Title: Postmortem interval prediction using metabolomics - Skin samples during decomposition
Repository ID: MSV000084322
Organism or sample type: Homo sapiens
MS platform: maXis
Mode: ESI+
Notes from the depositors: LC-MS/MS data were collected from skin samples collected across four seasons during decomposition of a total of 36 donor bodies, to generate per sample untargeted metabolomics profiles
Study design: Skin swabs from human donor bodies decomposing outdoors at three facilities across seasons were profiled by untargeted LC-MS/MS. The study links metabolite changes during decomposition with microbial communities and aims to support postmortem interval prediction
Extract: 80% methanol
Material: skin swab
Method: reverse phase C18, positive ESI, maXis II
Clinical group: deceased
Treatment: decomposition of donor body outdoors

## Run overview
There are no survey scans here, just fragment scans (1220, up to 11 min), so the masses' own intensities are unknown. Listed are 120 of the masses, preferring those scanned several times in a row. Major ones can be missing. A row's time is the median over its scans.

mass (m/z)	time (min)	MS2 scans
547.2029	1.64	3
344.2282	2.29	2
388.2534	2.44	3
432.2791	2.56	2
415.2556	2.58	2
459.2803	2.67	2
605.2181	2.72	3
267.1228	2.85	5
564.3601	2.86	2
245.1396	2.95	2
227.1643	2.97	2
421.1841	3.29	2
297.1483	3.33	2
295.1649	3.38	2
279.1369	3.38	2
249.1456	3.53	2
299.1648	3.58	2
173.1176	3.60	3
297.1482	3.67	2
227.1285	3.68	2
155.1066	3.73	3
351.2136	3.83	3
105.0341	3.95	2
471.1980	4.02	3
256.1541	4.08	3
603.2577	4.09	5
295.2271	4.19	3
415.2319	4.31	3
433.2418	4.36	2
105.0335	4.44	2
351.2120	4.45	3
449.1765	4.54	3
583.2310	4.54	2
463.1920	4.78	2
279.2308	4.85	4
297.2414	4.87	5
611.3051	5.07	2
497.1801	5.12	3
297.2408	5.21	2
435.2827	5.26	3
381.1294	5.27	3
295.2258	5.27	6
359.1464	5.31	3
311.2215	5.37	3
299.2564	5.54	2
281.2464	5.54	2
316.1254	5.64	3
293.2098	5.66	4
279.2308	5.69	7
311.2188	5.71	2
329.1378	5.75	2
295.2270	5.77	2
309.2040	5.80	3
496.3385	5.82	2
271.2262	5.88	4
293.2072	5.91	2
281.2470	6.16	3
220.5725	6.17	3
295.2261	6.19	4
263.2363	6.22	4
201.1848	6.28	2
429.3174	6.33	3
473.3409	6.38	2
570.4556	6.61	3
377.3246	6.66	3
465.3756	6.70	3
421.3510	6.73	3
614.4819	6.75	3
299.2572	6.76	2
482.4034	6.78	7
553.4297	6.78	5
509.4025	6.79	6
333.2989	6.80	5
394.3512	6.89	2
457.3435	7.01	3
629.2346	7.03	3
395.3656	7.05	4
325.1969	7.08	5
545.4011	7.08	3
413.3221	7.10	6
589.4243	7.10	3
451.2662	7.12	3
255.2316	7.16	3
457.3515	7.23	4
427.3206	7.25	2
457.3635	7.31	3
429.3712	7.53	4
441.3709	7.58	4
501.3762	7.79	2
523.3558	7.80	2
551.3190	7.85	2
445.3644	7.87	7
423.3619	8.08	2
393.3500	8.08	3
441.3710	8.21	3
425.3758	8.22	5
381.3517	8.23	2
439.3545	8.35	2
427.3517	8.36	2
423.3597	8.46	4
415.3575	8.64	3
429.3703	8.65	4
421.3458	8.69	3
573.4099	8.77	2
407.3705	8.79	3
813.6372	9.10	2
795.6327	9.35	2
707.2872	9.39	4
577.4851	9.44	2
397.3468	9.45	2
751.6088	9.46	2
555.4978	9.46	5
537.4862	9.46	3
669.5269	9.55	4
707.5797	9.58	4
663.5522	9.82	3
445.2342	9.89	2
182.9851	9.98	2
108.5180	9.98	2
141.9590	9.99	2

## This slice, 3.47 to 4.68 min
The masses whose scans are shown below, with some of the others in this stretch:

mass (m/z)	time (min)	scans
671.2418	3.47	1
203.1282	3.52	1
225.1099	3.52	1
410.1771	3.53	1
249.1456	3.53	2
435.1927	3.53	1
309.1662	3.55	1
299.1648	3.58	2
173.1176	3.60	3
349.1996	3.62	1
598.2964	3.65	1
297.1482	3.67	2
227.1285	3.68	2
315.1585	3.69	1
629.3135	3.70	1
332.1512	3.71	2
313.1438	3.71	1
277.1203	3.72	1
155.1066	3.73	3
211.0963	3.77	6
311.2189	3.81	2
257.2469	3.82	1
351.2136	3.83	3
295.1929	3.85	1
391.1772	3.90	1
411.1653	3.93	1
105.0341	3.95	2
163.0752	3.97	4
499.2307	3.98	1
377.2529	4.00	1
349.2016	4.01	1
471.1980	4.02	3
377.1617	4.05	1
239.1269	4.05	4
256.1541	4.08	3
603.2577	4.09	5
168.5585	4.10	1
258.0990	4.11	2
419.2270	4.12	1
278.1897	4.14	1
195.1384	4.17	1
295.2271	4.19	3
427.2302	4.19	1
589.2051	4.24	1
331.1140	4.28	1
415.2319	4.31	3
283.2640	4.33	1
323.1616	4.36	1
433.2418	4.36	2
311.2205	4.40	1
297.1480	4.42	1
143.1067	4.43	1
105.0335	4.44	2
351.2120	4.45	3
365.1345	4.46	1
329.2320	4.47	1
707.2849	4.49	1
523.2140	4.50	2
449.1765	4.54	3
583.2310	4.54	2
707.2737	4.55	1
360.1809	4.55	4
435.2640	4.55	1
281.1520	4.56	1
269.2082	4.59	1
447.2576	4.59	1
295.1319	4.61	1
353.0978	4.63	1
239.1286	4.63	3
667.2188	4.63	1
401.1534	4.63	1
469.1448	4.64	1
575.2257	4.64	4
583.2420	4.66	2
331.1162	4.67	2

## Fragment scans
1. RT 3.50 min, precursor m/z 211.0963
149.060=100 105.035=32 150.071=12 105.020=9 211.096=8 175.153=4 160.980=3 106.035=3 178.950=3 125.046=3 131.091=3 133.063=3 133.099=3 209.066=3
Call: [M+H]+ of C11H14O4, probably 2-(2-Hydroxyethoxy)ethyl benzoate, O=C(OCCOCCO)c1ccccc1. Class: Benzene and substituted derivatives. A better scan would help confirm this.
Chance of each structure for C11H14O4 [M+H]+:
- 2-(2-Hydroxyethoxy)ethyl benzoate, O=C(OCCOCCO)c1ccccc1 (0.76)
- not listed (0.24)

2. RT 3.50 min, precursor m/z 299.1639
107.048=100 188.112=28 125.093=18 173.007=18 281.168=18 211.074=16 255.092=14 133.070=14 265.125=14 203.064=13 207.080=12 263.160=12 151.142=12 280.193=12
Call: Ion formula probably C19H23O3+. Some main peaks are unassigned, so the spectrum may be mixed.

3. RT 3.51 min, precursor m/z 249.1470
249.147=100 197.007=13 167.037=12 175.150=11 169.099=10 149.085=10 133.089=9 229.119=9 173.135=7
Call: Ion formula probably C15H21O3+. A better scan would help confirm this.

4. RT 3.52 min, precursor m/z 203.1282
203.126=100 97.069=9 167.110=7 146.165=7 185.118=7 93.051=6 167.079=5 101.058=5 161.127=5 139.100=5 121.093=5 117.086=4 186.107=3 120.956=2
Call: Precursor loses H2O to 185.118. The ion is C10H19O4+. A better scan would help confirm this.

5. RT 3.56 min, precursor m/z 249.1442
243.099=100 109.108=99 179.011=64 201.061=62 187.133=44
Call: Ion formula probably C13H22NaO3+. This ion alone may not settle the call.

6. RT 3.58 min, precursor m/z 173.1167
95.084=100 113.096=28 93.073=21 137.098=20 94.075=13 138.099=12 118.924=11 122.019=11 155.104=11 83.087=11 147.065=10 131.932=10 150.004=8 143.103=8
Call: Precursor loses C2H4O2 to 113.096. Peaks explained: 137.098 C9H13O+, 113.096 C7H13O+, 95.084 C7H11+, 83.087 C6H11+. Likely formula C9H16O3 ([M+H]+, ion C9H17O3+).

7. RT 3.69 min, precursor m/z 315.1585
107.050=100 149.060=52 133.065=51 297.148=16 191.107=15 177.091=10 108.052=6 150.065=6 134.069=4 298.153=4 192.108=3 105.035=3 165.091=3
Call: Precursor loses H2O to 297.148. Peaks explained: 297.148 C19H21O3+, 149.060 C9H9O2+, 133.065 C9H9O+, 107.050 C7H7O+. [M+H]+ of C19H22O4; probably Platyphyllonol, O=C(CCc1ccc(O)cc1)CC(O)CCc1ccc(O)cc1 or a near isomer. Class: Diarylheptanoids.
Chance of each structure for C19H22O4 [M+H]+:
- Platyphyllonol, O=C(CCc1ccc(O)cc1)CC(O)CCc1ccc(O)cc1 (0.18)
- not listed (0.82)

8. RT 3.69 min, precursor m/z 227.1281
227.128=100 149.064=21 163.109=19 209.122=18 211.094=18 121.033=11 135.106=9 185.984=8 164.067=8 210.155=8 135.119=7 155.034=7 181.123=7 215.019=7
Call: Precursor loses CH2O2 to 181.123. The ion is C12H19O4+. A better scan would help confirm this.

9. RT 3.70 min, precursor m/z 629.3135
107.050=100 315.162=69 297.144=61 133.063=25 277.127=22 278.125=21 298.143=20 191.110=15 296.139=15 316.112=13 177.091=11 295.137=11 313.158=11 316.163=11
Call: Appears at about the same time as scan 7, and the two masses fit one molecule, C19H22O4, as [M+H]+ there and [2M+H]+ here. The ion is then C38H45O8+.

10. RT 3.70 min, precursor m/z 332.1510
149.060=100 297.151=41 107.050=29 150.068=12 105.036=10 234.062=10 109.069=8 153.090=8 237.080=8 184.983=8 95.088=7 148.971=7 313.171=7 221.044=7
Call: The ion is C18H22NO5+. A better scan would help confirm this.

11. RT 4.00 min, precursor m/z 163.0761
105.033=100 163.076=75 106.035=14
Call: The ion is C10H11O2+. Possibly formed in the source.

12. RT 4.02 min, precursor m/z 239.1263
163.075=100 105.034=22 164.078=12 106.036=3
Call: Fragments: 163.075 C10H11O2+, 105.034 C7H5O+. Likely formula C13H18O4 ([M+H]+, ion C13H19O4+). Class: Benzene and substituted derivatives.

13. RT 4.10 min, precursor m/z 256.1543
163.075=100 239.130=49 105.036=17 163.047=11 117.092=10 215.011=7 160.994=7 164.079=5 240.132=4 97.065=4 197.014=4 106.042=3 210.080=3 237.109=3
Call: Assigned product ions: 239.130 C13H19O4+, 163.075 C10H11O2+. Likely formula C13H18O4 ([M+NH4]+, ion C13H22NO4+). Class: Benzene and substituted derivatives.

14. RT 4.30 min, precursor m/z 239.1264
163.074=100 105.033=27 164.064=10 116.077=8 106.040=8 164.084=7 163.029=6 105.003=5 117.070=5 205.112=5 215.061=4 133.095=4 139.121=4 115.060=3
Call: Peaks explained: 163.074 C10H11O2+, 117.070 C9H9+, 105.033 C7H5O+. Likely formula C13H18O4 ([M+H]+, ion C13H19O4+). Class: Benzene and substituted derivatives.

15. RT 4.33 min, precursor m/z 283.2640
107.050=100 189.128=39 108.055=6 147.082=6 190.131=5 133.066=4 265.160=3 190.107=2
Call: Ion formula probably C18H35O2+. A better scan would help confirm this.

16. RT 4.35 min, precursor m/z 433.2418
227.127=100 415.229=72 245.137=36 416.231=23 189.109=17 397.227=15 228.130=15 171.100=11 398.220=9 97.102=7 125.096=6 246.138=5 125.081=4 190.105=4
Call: Precursor loses H2O to 415.229. Ion formula probably C21H37O9+.

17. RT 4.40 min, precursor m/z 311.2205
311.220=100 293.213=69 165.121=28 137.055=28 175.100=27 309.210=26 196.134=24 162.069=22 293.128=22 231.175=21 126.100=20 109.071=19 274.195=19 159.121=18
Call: Precursor loses H2O to 293.213. Ion formula probably C18H31O4+. A better scan would help confirm this. Some main peaks are unassigned, so the spectrum may be mixed.

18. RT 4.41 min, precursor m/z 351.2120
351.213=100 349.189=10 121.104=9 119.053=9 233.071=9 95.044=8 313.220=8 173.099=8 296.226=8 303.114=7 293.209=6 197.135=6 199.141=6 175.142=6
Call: Ion formula probably C20H31O5+. A better scan would help confirm this.

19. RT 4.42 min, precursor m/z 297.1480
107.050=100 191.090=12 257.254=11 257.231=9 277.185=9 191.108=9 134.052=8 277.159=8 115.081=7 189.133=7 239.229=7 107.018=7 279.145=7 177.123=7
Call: Assigned product ions: 191.108 C12H15O2+, 107.050 C7H7O+. Likely formula C19H20O3 ([M+H]+, ion C19H21O3+).
Chance of each structure for C19H20O3 [M+H]+:
- Platyphyllenone, O=C(C=CCCc1ccc(O)cc1)CCc1ccc(O)cc1 (0.31)
- not listed (0.69)

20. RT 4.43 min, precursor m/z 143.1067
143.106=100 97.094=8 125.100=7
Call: The ion is C8H15O2+. A better scan would help confirm this.

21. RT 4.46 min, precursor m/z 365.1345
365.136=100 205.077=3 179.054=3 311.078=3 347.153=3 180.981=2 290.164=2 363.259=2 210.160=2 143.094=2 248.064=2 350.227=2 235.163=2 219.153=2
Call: The ion is C20H22NaO5+. This ion alone may not settle the call.

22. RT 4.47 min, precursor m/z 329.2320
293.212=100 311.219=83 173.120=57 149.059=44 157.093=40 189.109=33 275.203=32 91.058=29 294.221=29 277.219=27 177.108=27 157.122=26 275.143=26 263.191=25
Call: Precursor loses 2 H2O to 293.212, 3 H2O to 275.203. Peaks explained: 311.219 C18H31O4+, 293.212 C18H29O3+, 275.203 C18H27O2+, 149.059 C9H9O2+. Ion formula probably C18H33O5+. Some main peaks are unassigned, so the spectrum may be mixed.

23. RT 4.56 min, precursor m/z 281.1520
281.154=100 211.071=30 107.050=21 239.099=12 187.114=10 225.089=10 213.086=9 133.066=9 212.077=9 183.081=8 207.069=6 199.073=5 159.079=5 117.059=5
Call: Precursor loses C4H8 to 225.089. Ion formula probably C19H21O2+. A better scan would help confirm this.

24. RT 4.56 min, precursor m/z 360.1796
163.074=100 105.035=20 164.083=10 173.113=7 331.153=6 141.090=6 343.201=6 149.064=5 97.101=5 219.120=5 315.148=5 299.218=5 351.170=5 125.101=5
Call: Peaks explained: 331.153 C19H23O5+, 163.074 C10H11O2+, 105.035 C7H5O+. Ion formula probably C20H26NO5+.

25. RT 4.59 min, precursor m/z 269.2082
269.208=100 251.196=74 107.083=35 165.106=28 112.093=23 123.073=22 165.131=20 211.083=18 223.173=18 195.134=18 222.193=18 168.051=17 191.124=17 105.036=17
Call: Ion formula probably C16H29O3+. A better scan would help confirm this. Some main peaks are unassigned, so the spectrum may be mixed.

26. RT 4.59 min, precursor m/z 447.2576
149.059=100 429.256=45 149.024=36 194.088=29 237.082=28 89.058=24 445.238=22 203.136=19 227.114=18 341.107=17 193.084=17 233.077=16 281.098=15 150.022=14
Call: The ion is C22H39O9+. A better scan would help confirm this. Some main peaks are unassigned, so the spectrum may be mixed.

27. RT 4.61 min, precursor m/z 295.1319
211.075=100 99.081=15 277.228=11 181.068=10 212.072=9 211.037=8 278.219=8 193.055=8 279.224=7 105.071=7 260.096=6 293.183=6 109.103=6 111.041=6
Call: By mass alone: 109.103 C8H13+. Tentative formulas, best first: C11H23N2O5S+ 0.08.

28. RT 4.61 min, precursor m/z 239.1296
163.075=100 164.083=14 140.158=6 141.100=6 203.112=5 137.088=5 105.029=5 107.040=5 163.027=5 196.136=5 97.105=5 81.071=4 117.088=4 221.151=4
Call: Likely formula C13H18O4 ([M+H]+, ion C13H19O4+). Class: Benzene and substituted derivatives. A better scan would help confirm this.

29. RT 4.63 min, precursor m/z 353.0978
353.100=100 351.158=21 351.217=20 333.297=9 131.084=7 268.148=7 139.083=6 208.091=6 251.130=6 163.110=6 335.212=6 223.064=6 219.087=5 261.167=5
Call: Ion formula probably C18H18NaO6+. This ion alone may not settle the call.

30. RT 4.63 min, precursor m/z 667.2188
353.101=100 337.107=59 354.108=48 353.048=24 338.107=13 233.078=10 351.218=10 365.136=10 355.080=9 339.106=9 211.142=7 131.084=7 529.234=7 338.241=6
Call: Tentative formulas, best first: C29H40NaO16+ 0.14.

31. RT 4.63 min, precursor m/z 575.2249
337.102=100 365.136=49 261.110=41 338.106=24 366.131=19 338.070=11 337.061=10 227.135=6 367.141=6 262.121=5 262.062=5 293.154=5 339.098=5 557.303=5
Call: Likely formula C31H36O9 ([M+Na]+, ion C31H36NaO9+). A better scan would help confirm this.

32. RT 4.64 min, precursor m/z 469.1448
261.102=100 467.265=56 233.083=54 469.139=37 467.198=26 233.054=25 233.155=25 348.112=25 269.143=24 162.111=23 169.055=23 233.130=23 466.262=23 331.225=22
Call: Ion formula probably C23H26NaO9+. This ion alone may not settle the call. Some main peaks are unassigned, so the spectrum may be mixed.

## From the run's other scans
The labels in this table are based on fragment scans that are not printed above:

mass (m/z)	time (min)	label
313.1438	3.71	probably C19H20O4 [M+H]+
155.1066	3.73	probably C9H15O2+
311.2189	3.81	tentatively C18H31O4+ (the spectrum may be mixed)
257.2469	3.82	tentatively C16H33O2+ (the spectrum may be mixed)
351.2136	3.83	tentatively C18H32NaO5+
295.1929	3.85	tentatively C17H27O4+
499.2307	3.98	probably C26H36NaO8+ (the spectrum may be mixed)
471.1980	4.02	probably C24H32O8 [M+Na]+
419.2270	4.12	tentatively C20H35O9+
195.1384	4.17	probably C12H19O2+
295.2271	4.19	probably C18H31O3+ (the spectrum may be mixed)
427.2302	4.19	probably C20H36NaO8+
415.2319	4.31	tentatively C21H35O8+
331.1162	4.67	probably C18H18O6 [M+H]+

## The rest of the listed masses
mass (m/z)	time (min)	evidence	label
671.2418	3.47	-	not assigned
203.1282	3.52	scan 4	probably C10H19O4+
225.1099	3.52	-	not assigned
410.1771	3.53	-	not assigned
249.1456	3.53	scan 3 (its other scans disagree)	tentatively C15H21O3+
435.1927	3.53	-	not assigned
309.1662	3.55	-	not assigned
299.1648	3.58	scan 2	tentatively C19H23O3+ (the spectrum may be mixed)
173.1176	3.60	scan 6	probably C9H16O3 [M+H]+
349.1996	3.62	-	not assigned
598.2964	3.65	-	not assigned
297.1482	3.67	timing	probably [M+H-H2O]+ of the molecule that gives 315.1585 (likely Platyphyllonol or an isomer)
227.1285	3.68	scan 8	probably C12H19O4+
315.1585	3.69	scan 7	likely Platyphyllonol or an isomer, C19H22O4 [M+H]+
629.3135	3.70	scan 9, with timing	probably [2M+H]+ of the molecule that gives 315.1585 (likely Platyphyllonol or an isomer)
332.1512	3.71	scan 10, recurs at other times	probably C18H22NO5+ (perhaps background, or a peak's tail)
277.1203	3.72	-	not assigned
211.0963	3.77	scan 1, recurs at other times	likely 2-(2-Hydroxyethoxy)ethyl benzoate, C11H14O4 [M+H]+, usually a lab contaminant (perhaps background, or a peak's tail)
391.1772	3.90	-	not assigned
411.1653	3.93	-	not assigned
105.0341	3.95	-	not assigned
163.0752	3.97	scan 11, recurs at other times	C10H11O2+ (perhaps background, or a peak's tail)
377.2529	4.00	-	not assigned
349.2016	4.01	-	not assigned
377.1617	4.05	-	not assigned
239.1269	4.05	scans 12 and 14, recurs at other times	probably C13H18O4 [M+H]+ (perhaps background, or a peak's tail)
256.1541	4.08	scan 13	probably C13H18O4 [M+NH4]+
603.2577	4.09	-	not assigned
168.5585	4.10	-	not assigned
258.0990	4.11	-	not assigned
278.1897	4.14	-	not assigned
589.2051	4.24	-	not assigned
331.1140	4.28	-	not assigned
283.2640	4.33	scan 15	tentatively C18H35O2+
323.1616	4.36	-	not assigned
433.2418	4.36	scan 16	tentatively C21H37O9+
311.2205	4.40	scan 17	tentatively C18H31O4+ (the spectrum may be mixed)
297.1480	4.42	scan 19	probably C19H20O3 [M+H]+
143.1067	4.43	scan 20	probably C8H15O2+
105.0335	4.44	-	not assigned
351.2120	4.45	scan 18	tentatively C20H31O5+
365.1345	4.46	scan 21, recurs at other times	probably C20H22NaO5+ (perhaps background, or a peak's tail)
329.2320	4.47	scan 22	tentatively C18H33O5+ (the spectrum may be mixed)
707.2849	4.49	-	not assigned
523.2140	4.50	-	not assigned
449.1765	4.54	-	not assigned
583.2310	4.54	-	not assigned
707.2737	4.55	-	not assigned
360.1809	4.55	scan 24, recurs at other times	tentatively C20H26NO5+ (perhaps background, or a peak's tail)
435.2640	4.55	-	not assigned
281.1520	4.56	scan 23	tentatively C19H21O2+
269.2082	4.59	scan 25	tentatively C16H29O3+ (the spectrum may be mixed)
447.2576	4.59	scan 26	probably C22H39O9+ (the spectrum may be mixed)
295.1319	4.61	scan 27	not assigned
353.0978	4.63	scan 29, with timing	probably [M+Na]+ of the molecule that gives 331.1162 (C18H18O6)
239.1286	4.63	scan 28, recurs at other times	probably C13H18O4 [M+H]+ (perhaps background, or a peak's tail)
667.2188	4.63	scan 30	not assigned
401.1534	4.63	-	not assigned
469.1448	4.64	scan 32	tentatively C23H26NaO9+ (the spectrum may be mixed)
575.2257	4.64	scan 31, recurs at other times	probably C31H36O9 [M+Na]+ (perhaps background, or a peak's tail)
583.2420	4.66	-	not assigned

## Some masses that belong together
- At 3.69 min, 3 masses probably come from one molecule, likely Platyphyllonol or an isomer (C19H22O4): 315.1585 [M+H]+, 297.1482 [M+H-H2O]+ and 629.3135 [2M+H]+.
- At 4.67 min, 2 masses probably come from one molecule, C18H18O6: 331.1162 [M+H]+ and 353.0978 [M+Na]+.